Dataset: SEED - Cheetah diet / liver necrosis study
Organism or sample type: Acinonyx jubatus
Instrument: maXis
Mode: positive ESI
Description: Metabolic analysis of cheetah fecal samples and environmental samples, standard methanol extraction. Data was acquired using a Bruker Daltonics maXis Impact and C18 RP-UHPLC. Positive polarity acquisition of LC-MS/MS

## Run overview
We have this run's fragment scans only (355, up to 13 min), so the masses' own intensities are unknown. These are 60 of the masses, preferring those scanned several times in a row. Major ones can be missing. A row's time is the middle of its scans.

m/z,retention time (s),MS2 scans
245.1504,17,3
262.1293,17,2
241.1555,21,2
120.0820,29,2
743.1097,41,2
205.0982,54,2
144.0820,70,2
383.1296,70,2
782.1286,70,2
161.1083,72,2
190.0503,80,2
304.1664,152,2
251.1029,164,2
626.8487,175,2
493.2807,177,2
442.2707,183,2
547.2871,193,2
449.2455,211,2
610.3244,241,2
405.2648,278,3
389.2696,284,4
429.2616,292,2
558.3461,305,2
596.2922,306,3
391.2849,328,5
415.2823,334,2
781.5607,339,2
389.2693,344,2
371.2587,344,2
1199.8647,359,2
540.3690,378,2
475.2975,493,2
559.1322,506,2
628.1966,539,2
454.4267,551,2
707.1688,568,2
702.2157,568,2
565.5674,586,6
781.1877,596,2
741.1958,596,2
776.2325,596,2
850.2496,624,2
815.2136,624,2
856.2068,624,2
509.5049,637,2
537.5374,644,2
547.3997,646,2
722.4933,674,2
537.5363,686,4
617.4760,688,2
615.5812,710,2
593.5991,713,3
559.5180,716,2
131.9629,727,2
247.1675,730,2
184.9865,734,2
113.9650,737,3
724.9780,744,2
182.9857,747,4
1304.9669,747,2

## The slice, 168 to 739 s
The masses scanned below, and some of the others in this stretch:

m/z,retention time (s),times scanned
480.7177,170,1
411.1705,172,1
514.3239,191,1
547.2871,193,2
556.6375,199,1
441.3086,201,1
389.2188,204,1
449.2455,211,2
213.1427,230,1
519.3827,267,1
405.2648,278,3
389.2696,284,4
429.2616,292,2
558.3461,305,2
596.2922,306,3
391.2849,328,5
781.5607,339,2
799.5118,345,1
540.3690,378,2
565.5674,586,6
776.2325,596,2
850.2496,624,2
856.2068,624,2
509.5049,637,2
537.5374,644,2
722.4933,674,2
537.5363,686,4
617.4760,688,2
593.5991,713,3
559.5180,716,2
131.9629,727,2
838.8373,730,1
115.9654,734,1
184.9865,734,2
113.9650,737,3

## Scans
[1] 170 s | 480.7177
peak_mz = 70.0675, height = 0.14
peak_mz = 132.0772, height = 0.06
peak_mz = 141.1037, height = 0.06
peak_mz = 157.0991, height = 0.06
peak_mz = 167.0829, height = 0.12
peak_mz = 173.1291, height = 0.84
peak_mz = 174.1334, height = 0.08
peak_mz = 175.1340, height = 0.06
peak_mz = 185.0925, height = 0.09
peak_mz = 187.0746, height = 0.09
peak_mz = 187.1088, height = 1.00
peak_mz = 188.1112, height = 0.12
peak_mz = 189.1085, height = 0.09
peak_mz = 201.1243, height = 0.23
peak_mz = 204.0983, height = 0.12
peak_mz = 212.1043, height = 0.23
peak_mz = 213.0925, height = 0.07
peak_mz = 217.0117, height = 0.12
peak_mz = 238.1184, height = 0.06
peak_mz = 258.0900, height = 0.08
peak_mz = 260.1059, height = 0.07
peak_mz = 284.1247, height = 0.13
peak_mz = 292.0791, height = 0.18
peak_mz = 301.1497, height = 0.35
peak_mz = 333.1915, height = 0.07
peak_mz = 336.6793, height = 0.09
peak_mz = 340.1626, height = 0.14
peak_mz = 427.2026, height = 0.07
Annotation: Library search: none. No confident formula. Small ions: 141.1037 C7H13N2O+.

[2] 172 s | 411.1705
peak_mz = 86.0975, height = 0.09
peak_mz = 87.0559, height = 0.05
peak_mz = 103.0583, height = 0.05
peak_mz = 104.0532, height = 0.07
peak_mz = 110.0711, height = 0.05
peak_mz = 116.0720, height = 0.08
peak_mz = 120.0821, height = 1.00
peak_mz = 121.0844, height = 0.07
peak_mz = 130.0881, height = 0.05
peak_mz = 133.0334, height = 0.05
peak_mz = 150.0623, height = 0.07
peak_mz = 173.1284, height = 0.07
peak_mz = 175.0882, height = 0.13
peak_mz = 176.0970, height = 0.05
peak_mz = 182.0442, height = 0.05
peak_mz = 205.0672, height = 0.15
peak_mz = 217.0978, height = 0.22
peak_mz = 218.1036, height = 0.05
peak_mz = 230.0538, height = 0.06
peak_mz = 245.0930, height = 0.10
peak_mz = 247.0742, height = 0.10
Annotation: [M+H]+ of C18H26N4O5S; a weak lead is Phe-Asn-Met, CSCCC(NC(=O)C(CC(N)=O)NC(=O)C(N)Cc1ccccc1)C(=O)O or something close to it. Estimated probability 0.67.
Fragment ions:
- 247.0742 C12H11N2O4+
- 217.0978 C12H13N2O2+
- 205.0672 C15H9O+
- 175.0882 C10H11N2O+
- 133.0334 C5H9O2S+
- 120.0821 C8H10N+
- 116.0720 C5H10NO2+
- 110.0711 C5H8N3+
- 104.0532 C4H10NS+
- 103.0583 C5H11S+
- 87.0559 C3H7N2O+
- 86.0975 C5H12N+

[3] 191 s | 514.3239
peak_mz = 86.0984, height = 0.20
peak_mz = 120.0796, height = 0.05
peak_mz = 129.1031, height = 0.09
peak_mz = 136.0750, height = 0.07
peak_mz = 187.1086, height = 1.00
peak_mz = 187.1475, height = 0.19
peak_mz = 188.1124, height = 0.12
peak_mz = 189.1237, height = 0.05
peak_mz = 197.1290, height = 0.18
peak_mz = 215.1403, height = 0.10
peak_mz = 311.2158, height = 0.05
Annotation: Tentative composition C24H44N5O7+. Estimated probability 0.67.
Fragment ions:
- 215.1403 C10H19N2O3+
- 197.1290 C10H17N2O2+
- 189.1237 C8H17N2O3+
- 187.1086 C8H15N2O3+
- 129.1031 C6H13N2O+

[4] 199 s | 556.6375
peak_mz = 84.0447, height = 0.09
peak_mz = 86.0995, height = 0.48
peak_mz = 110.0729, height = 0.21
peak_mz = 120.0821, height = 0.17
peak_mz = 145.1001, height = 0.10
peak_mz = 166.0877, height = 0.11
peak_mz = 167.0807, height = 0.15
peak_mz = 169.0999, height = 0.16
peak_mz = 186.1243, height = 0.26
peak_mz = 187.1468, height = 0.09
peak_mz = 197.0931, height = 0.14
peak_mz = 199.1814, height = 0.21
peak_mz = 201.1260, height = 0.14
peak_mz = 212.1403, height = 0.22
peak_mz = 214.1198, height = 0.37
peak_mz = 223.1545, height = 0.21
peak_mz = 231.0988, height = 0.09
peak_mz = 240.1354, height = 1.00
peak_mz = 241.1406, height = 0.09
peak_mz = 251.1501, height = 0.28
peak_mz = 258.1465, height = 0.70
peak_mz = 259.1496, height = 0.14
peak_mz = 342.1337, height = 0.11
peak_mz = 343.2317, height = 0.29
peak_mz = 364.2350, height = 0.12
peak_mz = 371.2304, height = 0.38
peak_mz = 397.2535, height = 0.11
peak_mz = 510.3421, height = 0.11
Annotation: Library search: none. No confident formula. Small ions: 120.0821 C8H10N+, 84.0447 C4H6NO+.

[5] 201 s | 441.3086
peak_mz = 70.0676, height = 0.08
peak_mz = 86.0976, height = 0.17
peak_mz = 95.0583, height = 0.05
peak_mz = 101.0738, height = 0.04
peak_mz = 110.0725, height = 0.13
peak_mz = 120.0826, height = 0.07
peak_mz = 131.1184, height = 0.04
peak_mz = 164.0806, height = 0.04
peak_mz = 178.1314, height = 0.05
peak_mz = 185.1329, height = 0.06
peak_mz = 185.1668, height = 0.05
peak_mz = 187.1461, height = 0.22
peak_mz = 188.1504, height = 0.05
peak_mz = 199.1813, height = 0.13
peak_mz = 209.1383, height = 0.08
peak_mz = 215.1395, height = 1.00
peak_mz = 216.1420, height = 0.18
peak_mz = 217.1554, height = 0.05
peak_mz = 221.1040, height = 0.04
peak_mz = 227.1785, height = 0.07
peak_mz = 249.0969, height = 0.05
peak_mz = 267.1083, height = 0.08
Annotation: C22H41N4O5+; most likely C22H40N4O5 as [M+H]+. No structure assigned. A better scan would help confirm this. Estimated probability 0.82.
Fragment ions:
- 221.1040 C10H13N4O2+
- 217.1554 C10H21N2O3+
- 215.1395 C10H19N2O3+
- 199.1813 C11H23N2O+
- 187.1461 C9H19N2O2+
- 185.1668 C10H21N2O+
- 185.1329 C14H17+
- 131.1184 C6H15N2O+
- 110.0725 C5H8N3+
- 86.0976 C5H12N+

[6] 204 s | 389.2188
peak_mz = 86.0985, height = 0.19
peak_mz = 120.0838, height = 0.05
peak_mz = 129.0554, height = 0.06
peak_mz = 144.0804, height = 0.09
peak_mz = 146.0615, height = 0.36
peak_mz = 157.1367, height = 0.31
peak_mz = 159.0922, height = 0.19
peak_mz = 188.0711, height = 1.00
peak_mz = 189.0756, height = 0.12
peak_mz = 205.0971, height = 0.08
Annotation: [M+H]+ of C20H28N4O4; a weak lead is CC(C)CC(NC(=O)C(C)N)C(=O)NC(Cc1c[nH]c2ccccc12)C(=O)O or something close to it. Estimated probability 0.53. Class: Polypeptides.
Fragment ions:
- 188.0711 C11H10NO2+
- 159.0922 C10H11N2+
- 146.0615 C9H8NO+
- 129.0554 C6H9O3+
Structure candidates for C20H28N4O4 [M+H]+, most likely first:
- 0.31 CC(C)CC(NC(=O)C(C)N)C(=O)NC(Cc1c[nH]c2ccccc12)C(=O)O
- 0.04 CCC(C)C(NC(=O)C(C)N)C(=O)NC(Cc1c[nH]c2ccccc12)C(=O)O
- 0.65 none of these

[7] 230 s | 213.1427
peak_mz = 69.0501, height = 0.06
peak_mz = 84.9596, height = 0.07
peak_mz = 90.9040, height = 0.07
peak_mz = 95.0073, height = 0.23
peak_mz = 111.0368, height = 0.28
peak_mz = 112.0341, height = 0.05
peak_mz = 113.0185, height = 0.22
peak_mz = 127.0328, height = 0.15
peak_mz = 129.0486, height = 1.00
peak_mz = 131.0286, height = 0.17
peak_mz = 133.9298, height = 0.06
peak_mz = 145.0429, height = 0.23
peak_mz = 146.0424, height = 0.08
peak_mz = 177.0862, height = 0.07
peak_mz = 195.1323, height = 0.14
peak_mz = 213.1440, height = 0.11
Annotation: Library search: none. Candidate ion formulas, none certain: C11H21N2S+ 0.42. Losses from the precursor: H2O to 195.1323.

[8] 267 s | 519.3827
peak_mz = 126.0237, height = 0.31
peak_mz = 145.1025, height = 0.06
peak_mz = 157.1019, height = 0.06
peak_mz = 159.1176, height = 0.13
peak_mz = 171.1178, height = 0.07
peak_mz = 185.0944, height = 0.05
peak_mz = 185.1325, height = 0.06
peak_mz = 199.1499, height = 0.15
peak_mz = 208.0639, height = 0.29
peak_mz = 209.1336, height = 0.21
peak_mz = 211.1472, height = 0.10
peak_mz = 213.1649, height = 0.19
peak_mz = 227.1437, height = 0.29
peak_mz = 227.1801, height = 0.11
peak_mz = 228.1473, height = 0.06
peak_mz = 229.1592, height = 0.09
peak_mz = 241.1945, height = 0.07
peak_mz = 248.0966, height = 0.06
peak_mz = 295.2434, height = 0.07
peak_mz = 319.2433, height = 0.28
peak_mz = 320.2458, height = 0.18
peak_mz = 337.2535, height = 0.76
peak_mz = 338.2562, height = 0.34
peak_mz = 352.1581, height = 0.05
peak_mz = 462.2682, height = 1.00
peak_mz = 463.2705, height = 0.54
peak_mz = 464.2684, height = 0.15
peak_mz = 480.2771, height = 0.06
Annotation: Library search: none. No confident formula. Small ions: 171.1178 C13H15+, 159.1176 C12H15+, 157.1019 C12H13+, 145.1025 C11H13+.

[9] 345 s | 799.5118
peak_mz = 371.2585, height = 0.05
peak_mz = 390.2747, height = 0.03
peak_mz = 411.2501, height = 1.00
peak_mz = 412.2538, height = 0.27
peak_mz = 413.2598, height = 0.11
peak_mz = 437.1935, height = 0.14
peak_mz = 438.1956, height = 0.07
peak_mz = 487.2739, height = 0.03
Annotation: Tentative composition C48H72NaO8+. Another ion of the same compound would help confirm this.

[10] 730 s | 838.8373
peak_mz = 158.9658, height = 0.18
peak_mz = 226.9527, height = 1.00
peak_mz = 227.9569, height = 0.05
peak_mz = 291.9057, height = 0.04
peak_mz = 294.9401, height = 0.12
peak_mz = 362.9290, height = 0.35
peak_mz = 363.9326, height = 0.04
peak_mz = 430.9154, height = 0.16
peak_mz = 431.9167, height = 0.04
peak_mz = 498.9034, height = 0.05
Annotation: Reads as salt cluster ion. Estimated probability 0.89.

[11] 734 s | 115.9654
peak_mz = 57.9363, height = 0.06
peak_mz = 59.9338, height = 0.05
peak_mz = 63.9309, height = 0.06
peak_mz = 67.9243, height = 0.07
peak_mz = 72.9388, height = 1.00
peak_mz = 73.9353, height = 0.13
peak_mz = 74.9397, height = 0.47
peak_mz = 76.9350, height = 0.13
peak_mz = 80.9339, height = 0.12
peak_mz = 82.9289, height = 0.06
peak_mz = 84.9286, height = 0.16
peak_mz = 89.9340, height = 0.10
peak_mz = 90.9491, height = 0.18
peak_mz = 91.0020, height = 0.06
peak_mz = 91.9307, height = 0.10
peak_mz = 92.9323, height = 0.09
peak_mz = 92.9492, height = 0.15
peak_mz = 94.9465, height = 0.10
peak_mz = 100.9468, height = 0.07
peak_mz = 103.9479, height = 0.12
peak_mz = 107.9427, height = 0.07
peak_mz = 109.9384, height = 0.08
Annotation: Reads as inorganic or metal-containing ion. Estimated probability 0.80.

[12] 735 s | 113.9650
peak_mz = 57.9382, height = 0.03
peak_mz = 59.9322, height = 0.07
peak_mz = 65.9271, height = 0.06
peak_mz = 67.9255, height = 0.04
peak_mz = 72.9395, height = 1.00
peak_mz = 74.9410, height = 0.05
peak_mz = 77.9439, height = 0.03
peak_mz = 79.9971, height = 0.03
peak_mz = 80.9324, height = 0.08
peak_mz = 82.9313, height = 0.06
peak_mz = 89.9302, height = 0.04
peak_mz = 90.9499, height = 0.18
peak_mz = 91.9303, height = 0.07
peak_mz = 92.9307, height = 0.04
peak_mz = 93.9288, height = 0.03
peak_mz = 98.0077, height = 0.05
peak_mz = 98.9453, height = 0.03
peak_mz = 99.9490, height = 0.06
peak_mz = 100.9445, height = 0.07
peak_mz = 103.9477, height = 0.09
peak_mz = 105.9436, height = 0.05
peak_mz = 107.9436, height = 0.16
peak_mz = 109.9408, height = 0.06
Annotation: Reads as inorganic or metal-containing ion. Estimated probability 0.80.

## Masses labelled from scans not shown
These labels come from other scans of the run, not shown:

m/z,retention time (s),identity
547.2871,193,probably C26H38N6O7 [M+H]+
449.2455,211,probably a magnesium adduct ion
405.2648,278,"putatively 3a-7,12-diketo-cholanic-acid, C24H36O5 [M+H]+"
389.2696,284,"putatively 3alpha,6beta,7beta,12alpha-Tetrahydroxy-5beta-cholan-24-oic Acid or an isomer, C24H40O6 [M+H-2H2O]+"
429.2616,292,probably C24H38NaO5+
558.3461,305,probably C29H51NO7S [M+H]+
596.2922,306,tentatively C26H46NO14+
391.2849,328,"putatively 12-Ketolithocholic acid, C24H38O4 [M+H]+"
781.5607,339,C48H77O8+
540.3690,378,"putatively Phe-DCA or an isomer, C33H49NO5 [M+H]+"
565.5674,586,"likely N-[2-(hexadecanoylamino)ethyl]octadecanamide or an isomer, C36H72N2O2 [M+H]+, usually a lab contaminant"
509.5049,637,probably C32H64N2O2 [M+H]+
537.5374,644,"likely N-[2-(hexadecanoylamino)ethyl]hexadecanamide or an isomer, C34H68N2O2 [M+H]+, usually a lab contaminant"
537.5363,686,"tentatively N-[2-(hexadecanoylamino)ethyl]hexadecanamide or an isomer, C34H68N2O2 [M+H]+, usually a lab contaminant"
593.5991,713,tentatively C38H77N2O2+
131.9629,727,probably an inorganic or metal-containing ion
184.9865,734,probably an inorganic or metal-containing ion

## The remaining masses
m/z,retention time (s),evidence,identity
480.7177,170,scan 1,not assigned
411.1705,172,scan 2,"tentatively Phe-Asn-Met or an isomer, C18H26N4O5S [M+H]+"
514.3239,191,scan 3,tentatively C24H44N5O7+
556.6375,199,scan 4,not assigned
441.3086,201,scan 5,probably C22H40N4O5 [M+H]+
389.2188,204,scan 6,"tentatively CC(C)CC(NC(=O)C(C)N)C(=O)NC(Cc1c[nH]c2ccccc12)C(=O)O or an isomer, C20H28N4O4 [M+H]+"
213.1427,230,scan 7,not assigned
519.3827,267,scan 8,not assigned
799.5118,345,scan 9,tentatively C48H72NaO8+
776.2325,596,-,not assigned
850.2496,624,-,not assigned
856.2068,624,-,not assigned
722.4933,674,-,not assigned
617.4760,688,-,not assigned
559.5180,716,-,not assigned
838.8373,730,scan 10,probably a salt cluster ion
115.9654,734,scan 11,probably an inorganic or metal-containing ion
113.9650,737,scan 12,probably an inorganic or metal-containing ion